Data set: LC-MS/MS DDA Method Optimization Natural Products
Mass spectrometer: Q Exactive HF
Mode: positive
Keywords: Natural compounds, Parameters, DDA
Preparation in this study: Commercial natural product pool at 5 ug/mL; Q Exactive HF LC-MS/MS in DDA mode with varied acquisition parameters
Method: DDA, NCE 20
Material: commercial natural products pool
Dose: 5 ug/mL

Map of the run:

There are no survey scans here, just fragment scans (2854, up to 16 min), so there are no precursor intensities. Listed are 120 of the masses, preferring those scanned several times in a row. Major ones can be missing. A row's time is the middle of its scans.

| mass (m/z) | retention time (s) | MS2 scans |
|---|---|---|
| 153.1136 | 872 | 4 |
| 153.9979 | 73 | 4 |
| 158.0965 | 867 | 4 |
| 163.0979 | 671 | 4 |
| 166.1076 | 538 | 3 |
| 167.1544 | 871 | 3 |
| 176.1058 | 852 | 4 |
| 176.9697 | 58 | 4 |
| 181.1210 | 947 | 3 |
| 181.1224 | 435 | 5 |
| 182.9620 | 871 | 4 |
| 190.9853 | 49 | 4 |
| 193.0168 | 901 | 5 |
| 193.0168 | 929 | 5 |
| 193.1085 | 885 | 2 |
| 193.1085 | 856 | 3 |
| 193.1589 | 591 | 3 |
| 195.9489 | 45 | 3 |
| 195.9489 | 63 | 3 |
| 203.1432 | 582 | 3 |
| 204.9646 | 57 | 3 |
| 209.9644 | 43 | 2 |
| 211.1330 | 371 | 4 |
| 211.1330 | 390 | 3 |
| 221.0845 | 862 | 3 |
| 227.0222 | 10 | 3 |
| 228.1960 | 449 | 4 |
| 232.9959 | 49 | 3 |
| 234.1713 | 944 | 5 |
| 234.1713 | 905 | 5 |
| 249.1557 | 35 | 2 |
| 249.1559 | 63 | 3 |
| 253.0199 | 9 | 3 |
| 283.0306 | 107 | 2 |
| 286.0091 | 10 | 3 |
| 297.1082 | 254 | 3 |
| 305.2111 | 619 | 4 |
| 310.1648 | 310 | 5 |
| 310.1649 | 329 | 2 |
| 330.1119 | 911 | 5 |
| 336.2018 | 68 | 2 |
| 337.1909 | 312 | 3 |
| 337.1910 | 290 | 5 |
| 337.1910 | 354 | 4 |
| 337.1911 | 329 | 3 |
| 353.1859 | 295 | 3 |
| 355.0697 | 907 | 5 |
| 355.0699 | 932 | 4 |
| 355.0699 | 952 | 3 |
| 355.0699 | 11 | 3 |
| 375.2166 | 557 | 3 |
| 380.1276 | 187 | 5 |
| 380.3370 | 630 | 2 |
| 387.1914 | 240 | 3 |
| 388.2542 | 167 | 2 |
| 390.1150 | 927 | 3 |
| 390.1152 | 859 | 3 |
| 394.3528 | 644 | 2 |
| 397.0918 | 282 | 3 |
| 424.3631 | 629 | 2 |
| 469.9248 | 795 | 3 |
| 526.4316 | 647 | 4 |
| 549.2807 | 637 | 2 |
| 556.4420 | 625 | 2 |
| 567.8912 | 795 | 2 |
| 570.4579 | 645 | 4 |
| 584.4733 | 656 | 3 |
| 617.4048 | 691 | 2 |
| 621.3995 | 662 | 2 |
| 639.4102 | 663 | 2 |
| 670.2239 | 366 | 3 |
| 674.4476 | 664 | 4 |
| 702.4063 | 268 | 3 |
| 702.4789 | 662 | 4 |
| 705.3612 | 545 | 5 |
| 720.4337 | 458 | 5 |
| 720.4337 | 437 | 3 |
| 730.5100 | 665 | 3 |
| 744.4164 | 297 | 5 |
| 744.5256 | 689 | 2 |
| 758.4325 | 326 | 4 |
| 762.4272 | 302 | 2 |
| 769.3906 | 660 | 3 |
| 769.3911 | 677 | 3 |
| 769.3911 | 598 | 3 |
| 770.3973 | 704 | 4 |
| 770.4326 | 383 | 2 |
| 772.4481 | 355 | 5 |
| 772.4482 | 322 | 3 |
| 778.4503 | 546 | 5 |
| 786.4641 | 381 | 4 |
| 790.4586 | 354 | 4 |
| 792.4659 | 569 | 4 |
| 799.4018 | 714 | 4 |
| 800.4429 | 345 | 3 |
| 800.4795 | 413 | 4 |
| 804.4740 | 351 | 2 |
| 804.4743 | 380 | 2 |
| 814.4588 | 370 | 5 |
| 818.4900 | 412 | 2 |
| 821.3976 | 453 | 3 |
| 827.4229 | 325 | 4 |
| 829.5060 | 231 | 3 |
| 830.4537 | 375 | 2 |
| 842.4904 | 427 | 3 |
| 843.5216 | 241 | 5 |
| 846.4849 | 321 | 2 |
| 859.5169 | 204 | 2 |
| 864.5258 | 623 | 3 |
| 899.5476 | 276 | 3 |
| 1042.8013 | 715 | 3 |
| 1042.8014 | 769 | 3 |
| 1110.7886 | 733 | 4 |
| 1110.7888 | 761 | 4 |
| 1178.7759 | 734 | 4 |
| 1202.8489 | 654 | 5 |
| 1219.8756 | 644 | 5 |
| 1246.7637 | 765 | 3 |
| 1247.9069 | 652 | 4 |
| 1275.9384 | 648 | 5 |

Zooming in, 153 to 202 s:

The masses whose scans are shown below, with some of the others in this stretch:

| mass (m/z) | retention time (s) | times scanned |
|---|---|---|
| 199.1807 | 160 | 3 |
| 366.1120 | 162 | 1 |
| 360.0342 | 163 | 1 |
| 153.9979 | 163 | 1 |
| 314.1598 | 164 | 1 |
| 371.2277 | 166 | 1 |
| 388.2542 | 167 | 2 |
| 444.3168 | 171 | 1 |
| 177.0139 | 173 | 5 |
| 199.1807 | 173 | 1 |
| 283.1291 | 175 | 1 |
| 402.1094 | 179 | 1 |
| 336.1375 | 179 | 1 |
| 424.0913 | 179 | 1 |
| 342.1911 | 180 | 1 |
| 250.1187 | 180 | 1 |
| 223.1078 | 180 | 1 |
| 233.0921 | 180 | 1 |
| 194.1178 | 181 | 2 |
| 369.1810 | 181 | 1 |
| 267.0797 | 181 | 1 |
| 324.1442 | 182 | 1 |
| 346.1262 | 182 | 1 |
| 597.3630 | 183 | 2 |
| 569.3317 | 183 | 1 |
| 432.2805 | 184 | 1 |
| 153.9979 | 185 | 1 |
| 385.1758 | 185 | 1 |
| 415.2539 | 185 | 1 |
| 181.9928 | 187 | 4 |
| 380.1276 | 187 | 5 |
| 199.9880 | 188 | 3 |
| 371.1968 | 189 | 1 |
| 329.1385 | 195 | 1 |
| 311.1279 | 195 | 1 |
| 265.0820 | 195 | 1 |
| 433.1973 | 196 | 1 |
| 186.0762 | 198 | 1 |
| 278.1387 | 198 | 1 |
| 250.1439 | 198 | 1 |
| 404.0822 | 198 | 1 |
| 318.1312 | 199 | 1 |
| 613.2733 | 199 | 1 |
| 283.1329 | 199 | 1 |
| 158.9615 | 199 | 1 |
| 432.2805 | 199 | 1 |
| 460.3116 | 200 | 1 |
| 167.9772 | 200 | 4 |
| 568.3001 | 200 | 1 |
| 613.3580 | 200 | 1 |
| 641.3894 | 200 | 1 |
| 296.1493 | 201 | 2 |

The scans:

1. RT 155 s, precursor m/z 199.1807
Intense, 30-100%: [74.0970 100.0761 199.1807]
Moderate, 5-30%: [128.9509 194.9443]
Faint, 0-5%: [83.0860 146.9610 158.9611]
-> C11H23N2O+; most likely C11H22N2O as [M+H]+. No structure assigned.
Peak assignments: 74.0970 C4H12N+; 100.0761 C5H10NO+; 199.1807 precursor
Candidates for C11H22N2O [M+H]+, with the chance of each: 3-cyclohexyl-1,1-diethylurea, CCN(CC)C(=O)NC1CCCCC1, p=0.15; not listed, p=0.85

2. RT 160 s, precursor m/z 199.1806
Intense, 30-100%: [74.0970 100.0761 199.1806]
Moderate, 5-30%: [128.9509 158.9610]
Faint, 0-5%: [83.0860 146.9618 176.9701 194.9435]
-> C11H23N2O+; most likely C11H22N2O as [M+H]+. No structure assigned. Class: Organic carbonic acids and derivatives.
Peak assignments: 74.0970 C4H12N+; 100.0761 C5H10NO+; 199.1806 precursor
Candidates for C11H22N2O [M+H]+, with the chance of each: 3-cyclohexyl-1,1-diethylurea, CCN(CC)C(=O)NC1CCCCC1, p=0.15; not listed, p=0.85

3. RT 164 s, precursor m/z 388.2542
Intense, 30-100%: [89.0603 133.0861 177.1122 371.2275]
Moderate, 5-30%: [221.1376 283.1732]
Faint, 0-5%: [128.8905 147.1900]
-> Best structure, with high confidence: Octaethylene glycol, OCCOCCOCCOCCOCCOCCOCCOCCO (C16H34O9, [M+NH4]+).
Peak assignments: 89.0603 C4H9O2+; 133.0861 C6H13O3+; 177.1122 C8H17O4+; 371.2275 C16H35O9+
Candidates for C16H34O9 [M+NH4]+, with the chance of each: Octaethylene glycol, OCCOCCOCCOCCOCCOCCOCCOCCO, p=0.92; not listed, p=0.08

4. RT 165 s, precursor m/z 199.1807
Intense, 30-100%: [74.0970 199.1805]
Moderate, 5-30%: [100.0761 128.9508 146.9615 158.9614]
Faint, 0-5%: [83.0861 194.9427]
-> C11H23N2O+; most likely C11H22N2O as [M+H]+. No structure assigned.
Peak assignments: 74.0970 C4H12N+; 100.0761 C5H10NO+; 199.1805 precursor
Candidates for C11H22N2O [M+H]+, with the chance of each: 3-cyclohexyl-1,1-diethylurea, CCN(CC)C(=O)NC1CCCCC1, p=0.15; not listed, p=0.85

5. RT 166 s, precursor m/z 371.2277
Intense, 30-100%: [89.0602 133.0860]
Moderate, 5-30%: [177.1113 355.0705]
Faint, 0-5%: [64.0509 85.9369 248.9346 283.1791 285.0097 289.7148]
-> Appears at about the same time as scan 3, and together they fit one molecule, C16H34O9, as [M+NH4]+ there and [M+H]+ here. Best structure, with high confidence: Octaethylene glycol, OCCOCCOCCOCCOCCOCCOCCOCCO (C16H34O9, [M+H]+).
Peak assignments: 89.0602 C4H9O2+; 133.0860 C6H13O3+; 177.1113 C8H17O4+
Candidates for C16H34O9 [M+H]+, with the chance of each: Octaethylene glycol, OCCOCCOCCOCCOCCOCCOCCOCCO, p=0.91; not listed, p=0.09

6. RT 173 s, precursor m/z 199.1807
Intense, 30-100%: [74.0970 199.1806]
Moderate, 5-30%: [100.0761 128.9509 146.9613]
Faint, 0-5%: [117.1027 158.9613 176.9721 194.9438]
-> C11H23N2O+; most likely C11H22N2O as [M+H]+. No structure assigned.
Peak assignments: 74.0970 C4H12N+; 100.0761 C5H10NO+; 199.1806 precursor
Candidates for C11H22N2O [M+H]+, with the chance of each: 3-cyclohexyl-1,1-diethylurea, CCN(CC)C(=O)NC1CCCCC1, p=0.15; not listed, p=0.85

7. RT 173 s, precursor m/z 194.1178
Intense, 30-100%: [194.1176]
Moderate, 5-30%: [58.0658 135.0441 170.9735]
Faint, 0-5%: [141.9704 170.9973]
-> C11H16NO2+; most likely C11H15NO2 as [M+H]+. No structure assigned.
Peak assignments: 58.0658 C3H8N+; 135.0441 C8H7O2+; 194.1176 precursor
Candidates for C11H15NO2 [M+H]+, with the chance of each: 1,3-Benzodioxolylbutanamine, CCC(N)Cc1ccc2c(c1)OCO2, p=0.26; not listed, p=0.74

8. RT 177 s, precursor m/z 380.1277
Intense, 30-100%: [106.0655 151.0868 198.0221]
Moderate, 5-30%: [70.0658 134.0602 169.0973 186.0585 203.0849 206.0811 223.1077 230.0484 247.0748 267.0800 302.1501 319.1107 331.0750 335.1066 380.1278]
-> C17H22N3O5S+; most likely C17H21N3O5S as [M+H]+. No structure assigned.
Peak assignments: 70.0658 C4H8N+; 106.0655 C7H8N+; 134.0602 C8H8NO+; 151.0868 C8H11N2O+; 169.0973 C8H13N2O2+; 186.0585 C8H12NO2S+; 198.0221 C8H8NO3S+; 206.0811 C11H12NO3+; 223.1077 C11H15N2O3+; 230.0484 C9H12NO4S+; 247.0748 C9H15N2O4S+; 267.0800 C12H15N2O3S+; 302.1501 C16H20N3O3+; 319.1107 C16H19N2O3S+; 331.0750 C16H15N2O4S+; 335.1066 C16H19N2O4S+; 380.1278 precursor
Candidates for C17H21N3O5S [M+H]+, with the chance of each: COC(=O)C(NC(=O)C(N)c1ccccc1)C1NC(C(=O)O)=C(C)CS1 (in silico), p=0.07; COC1(NC(=O)C(N)c2ccccc2)C(=O)N2C(C(=O)O)C(C)(C)SC21, p=0.06; not listed, p=0.87

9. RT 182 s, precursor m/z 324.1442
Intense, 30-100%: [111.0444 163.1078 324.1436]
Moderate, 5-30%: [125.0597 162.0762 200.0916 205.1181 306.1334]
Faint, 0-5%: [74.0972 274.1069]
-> Tentative composition C16H22NO6+.
Peak assignments: 74.0972 C4H12N+; 111.0444 C6H7O2+; 125.0597 C7H9O2+; 162.0762 C6H12NO4+; 200.0916 C9H14NO4+; 274.1069 C15H16NO4+; 306.1334 C16H20NO5+; 324.1436 precursor

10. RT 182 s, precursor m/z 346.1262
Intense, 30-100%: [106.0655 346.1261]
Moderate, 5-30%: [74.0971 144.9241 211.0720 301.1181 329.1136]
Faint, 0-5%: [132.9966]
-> Tentative composition C16H21NNaO6+. Another ion of the same compound would help confirm this.
Peak assignments: 74.0971 C4H12N+; 106.0655 C7H8N+; 346.1261 precursor

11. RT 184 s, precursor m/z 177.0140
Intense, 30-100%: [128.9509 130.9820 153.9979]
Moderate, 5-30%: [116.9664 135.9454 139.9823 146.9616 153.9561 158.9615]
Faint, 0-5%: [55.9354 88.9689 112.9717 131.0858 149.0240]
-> Likely inorganic or metal-containing ion.

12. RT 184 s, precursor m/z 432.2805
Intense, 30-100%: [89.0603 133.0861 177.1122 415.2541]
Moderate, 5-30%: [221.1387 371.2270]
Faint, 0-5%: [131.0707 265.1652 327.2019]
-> Likely Nonaethylene glycol, OCCOCCOCCOCCOCCOCCOCCOCCOCCO (C18H38O10, [M+NH4]+).
Peak assignments: 89.0603 C4H9O2+; 133.0861 C6H13O3+; 177.1122 C8H17O4+; 221.1387 C10H21O5+; 371.2270 C16H35O9+; 415.2541 C18H39O10+
Candidates for C18H38O10 [M+NH4]+, with the chance of each: Nonaethylene glycol, OCCOCCOCCOCCOCCOCCOCCOCCOCCO, p=0.88; not listed, p=0.12

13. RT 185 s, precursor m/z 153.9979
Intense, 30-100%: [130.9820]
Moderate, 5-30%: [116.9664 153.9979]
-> Likely inorganic or metal-containing ion.

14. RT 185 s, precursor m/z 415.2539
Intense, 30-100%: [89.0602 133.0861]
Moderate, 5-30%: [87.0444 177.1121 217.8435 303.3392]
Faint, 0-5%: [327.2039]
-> Appears at about the same time as scan 12, and the two masses fit one molecule, C18H38O10, as [M+NH4]+ there and [M+H]+ here. Best structure, with high confidence: Nonaethylene glycol, OCCOCCOCCOCCOCCOCCOCCOCCOCCO (C18H38O10, [M+H]+).
Peak assignments: 87.0444 C4H7O2+; 89.0602 C4H9O2+; 133.0861 C6H13O3+; 177.1121 C8H17O4+
Candidates for C18H38O10 [M+H]+, with the chance of each: Nonaethylene glycol, OCCOCCOCCOCCOCCOCCOCCOCCOCCO, p=0.91; not listed, p=0.09

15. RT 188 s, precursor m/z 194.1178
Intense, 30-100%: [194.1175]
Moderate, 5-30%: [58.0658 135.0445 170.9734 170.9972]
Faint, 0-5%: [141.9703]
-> C11H16NO2+; most likely C11H15NO2 as [M+H]+. No structure assigned.

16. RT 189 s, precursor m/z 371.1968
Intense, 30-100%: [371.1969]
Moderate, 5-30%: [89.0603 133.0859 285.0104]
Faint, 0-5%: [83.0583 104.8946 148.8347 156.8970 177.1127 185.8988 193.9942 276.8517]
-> C21H27N2O4+; most likely C21H26N2O4 as [M+H]+. No structure assigned. This scan alone may not settle the call.
Candidates for C21H26N2O4 [M+H]+, with the chance of each: COC(=O)C1C(O)CCC2CN3CCC4(O)C(=Nc5ccccc54)C3CC21, p=0.16; COC(=O)C1C(O)CCC2CN3CCC4(Nc5ccccc5C4=O)C3CC21, p=0.10; CCC1CN2CCC3(O)C(=Nc4ccccc43)C2CC1C(=COC)C(=O)O, p=0.06; COC(=O)C1C(O)CCC2CN3CCc4c(n(O)c5ccccc45)C3CC21, p=0.03; not listed, p=0.65

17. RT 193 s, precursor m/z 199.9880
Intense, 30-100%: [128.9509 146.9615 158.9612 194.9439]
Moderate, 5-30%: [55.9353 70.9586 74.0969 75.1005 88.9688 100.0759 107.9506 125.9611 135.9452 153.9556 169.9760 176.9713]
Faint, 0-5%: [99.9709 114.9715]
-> Likely inorganic or metal-containing ion.

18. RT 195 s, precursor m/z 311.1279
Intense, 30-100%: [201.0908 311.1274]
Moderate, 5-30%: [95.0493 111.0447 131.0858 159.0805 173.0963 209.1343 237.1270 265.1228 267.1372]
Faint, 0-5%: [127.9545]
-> The ion is C19H19O4+.
Peak assignments: 95.0493 C6H7O+; 111.0447 C6H7O2+; 131.0858 C10H11+; 159.0805 C11H11O+; 173.0963 C12H13O+; 201.0908 C13H13O2+; 237.1270 C17H17O+; 265.1228 C18H17O2+; 267.1372 C18H19O2+; 311.1274 precursor

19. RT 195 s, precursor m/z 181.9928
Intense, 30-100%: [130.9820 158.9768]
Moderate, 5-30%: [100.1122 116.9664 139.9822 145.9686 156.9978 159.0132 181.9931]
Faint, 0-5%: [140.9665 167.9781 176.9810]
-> Likely inorganic or metal-containing ion.

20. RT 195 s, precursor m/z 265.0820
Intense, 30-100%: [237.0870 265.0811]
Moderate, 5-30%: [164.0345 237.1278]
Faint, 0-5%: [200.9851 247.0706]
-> C12H13N2O5+; most likely C12H12N2O5 as [M+H]+. No structure assigned.
Peak assignments: 164.0345 C8H6NO3+; 237.0870 C11H13N2O4+; 265.0811 precursor

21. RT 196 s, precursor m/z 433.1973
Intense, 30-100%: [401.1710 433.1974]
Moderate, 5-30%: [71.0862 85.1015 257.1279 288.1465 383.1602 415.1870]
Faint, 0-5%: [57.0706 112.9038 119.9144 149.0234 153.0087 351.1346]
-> Tentative composition C22H29N2O7+.
Peak assignments: 57.0706 C4H9+; 71.0862 C5H11+; 85.1015 C6H13+; 149.0234 C8H5O3+; 257.1279 C15H17N2O2+; 383.1602 C21H23N2O5+; 401.1710 C21H25N2O6+; 415.1870 C22H27N2O6+; 433.1974 precursor
Candidates for C22H28N2O7 [M+H]+, with the chance of each: COC12CCC(NC(CC(=O)O)C(=O)O)C3Oc4c(O)ccc5c4C31CCN(C)C2C5, p=0.12; COC(=O)C1C(CO)C2Cn3c(ccc(C=CC(=O)O)c3=O)C1N2CC1CCOCC1 (in silico), p=0.05; not listed, p=0.83

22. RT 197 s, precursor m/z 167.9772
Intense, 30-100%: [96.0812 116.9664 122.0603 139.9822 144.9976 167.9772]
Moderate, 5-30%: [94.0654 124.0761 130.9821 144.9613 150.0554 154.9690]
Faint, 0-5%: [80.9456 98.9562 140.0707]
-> Likely inorganic or metal-containing ion. This scan alone may not settle the call.

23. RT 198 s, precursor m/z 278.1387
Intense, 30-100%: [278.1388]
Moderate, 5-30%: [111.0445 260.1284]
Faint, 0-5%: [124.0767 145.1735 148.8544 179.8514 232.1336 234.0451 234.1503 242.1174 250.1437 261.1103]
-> The ion is C15H20NO4+.
Peak assignments: 111.0445 C6H7O2+; 124.0767 C7H10NO+; 232.1336 C14H18NO2+; 242.1174 C15H16NO2+; 250.1437 C14H20NO3+; 260.1284 C15H18NO3+; 278.1388 precursor

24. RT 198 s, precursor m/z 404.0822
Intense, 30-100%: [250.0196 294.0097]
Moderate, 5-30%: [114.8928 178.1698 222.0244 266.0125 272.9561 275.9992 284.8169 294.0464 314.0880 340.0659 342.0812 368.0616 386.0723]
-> The ion is best explained as C15H18NO12+.
Peak assignments: 222.0244 C6H8NO8+; 250.0196 C7H8NO9+; 275.9992 C8H6NO10+; 294.0097 C8H8NO11+; 294.0464 C9H12NO10+; 314.0880 C13H16NO8+; 340.0659 C14H14NO9+; 342.0812 C14H16NO9+; 368.0616 C15H14NO10+; 386.0723 C15H16NO11+

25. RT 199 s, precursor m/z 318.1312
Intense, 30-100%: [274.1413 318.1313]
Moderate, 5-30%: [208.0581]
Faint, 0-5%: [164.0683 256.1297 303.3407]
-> [M+Na]+ of C15H21NO5; best candidate, uncertain: CC12OC(=O)C1(C(O)C1C=CCCC1)NC(=O)C2CCO.
Peak assignments: 164.0683 C7H11NNaO2+; 208.0581 C8H11NNaO4+; 274.1413 C14H21NNaO3+; 318.1313 precursor
Candidates for C15H21NO5 [M+Na]+, with the chance of each: CC12OC(=O)C1(C(O)C1C=CCCC1)NC(=O)C2CCO, p=0.66; CC12OCCC1C(=O)NC2(C(=O)O)C(O)C1C=CCCC1, p=0.05; not listed, p=0.29

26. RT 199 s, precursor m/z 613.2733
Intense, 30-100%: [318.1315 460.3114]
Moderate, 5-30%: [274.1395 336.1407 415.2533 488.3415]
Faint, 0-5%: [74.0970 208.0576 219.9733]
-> Appears at about the same time as scan 25, and together they fit one molecule, C15H21NO5, as [M+Na]+ there and [2M+Na]+ here. The ion is then C30H42N2NaO10+.
Peak assignments: 74.0970 C4H12N+; 318.1315 C15H21NNaO5+

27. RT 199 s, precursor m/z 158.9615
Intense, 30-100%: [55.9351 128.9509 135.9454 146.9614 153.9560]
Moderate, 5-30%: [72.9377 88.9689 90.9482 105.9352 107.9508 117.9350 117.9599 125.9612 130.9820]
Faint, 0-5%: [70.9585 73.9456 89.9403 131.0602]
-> Likely salt cluster ion.

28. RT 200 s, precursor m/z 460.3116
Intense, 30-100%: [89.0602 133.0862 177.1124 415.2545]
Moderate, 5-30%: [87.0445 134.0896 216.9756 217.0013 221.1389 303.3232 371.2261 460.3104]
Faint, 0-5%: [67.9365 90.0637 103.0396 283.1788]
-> [M+NH4]+ of C20H42O10; best candidate, uncertain: PEG-10EO, CCOCCOCCOCCOCCOCCOCCOCCOCCOCCO. Class: Organooxygen compounds.
Peak assignments: 87.0445 C4H7O2+; 89.0602 C4H9O2+; 103.0396 C4H7O3+; 133.0862 C6H13O3+; 177.1124 C8H17O4+; 221.1389 C10H21O5+; 415.2545 C18H39O10+; 460.3104 precursor
Candidates for C20H42O10 [M+NH4]+, with the chance of each: PEG-10EO, CCOCCOCCOCCOCCOCCOCCOCCOCCOCCO, p=0.54; not listed, p=0.46

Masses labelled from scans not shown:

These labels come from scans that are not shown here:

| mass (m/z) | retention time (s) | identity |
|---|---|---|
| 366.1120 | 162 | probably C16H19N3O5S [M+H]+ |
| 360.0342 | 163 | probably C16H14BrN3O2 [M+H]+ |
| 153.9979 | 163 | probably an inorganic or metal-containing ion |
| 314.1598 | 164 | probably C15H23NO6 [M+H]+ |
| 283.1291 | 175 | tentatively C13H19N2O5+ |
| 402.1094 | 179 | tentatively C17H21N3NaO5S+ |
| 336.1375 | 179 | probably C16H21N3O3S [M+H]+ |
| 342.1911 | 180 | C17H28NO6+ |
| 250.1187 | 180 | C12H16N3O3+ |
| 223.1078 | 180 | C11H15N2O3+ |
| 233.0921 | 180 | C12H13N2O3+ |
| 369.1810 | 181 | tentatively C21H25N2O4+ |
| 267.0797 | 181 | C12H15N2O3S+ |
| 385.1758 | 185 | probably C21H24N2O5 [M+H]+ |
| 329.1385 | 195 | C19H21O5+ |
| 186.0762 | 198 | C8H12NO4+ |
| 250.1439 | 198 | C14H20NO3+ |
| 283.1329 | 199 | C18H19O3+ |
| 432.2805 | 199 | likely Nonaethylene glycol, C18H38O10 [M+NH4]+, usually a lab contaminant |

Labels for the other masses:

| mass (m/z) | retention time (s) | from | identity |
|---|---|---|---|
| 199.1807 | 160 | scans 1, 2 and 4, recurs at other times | probably C11H22N2O [M+H]+ (perhaps background, or a peak's tail) |
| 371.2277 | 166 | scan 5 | Octaethylene glycol, C16H34O9 [M+H]+, usually a lab contaminant |
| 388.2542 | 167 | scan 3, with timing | probably [M+NH4]+ of the molecule that gives 371.2277 (Octaethylene glycol), usually a lab contaminant |
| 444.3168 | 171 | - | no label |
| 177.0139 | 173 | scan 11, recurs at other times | probably an inorganic or metal-containing ion (perhaps background, or a peak's tail) |
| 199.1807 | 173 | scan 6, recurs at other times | probably C11H22N2O [M+H]+ (perhaps background, or a peak's tail) |
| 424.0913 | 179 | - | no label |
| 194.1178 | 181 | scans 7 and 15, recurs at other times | probably C11H15NO2 [M+H]+ (perhaps background, or a peak's tail) |
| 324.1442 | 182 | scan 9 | tentatively C16H22NO6+ |
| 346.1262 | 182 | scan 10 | tentatively C16H21NNaO6+ |
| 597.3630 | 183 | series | probably a PEG-type polymer or detergent, one of a series with steps of C2H4O |
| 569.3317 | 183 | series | probably a PEG-type polymer or detergent, one of a series with steps of C2H4O |
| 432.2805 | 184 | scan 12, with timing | probably [M+NH4]+ of the molecule that gives 415.2539 (Nonaethylene glycol), usually a lab contaminant |
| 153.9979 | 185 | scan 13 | probably an inorganic or metal-containing ion |
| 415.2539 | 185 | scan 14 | Nonaethylene glycol, C18H38O10 [M+H]+, usually a lab contaminant |
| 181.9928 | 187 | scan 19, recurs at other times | probably an inorganic or metal-containing ion (perhaps background, or a peak's tail) |
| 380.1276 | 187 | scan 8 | probably C17H21N3O5S [M+H]+ |
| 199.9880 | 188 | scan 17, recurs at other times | probably an inorganic or metal-containing ion (perhaps background, or a peak's tail) |
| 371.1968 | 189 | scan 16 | probably C21H26N2O4 [M+H]+ |
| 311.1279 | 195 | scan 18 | C19H19O4+ |
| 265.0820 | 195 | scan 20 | probably C12H12N2O5 [M+H]+ |
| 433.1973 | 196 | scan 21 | tentatively C22H29N2O7+ |
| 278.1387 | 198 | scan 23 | C15H20NO4+ |
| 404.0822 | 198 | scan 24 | C15H18NO12+ |
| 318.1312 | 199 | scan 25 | tentatively CC12OC(=O)C1(C(O)C1C=CCCC1)NC(=O)C2CCO, C15H21NO5 [M+Na]+ |
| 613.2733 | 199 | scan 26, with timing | probably [2M+Na]+ of the molecule that gives 318.1312 (tentatively CC12OC(=O)C1(C(O)C1C=CCCC1)NC(=O)C2CCO) |
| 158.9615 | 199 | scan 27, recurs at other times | probably a salt cluster ion (perhaps background, or a peak's tail) |
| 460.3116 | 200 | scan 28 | tentatively PEG-10EO, C20H42O10 [M+NH4]+, usually a lab contaminant |
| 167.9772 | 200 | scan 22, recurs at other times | probably an inorganic or metal-containing ion (perhaps background, or a peak's tail) |
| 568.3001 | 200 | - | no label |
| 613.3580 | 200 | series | probably a PEG-type polymer or detergent, one of a series with steps of C2H4O |
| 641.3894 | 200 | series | probably a PEG-type polymer or detergent, one of a series with steps of C2H4O |
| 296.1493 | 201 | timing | probably [M+H]+ of the molecule that gives 318.1312 (tentatively CC12OC(=O)C1(C(O)C1C=CCCC1)NC(=O)C2CCO) |

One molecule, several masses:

- At 166 s, 2 masses probably come from one molecule, Octaethylene glycol (C16H34O9), usually a lab contaminant: 371.2277 [M+H]+ and 388.2542 [M+NH4]+.
- At 185 s, 2 masses probably come from one molecule, Nonaethylene glycol (C18H38O10), usually a lab contaminant: 415.2539 [M+H]+ and 432.2805 [M+NH4]+.
- At 199 s, 3 masses probably come from one molecule, tentatively CC12OC(=O)C1(C(O)C1C=CCCC1)NC(=O)C2CCO (C15H21NO5): 318.1312 [M+Na]+, 296.1493 [M+H]+ and 613.2733 [2M+Na]+.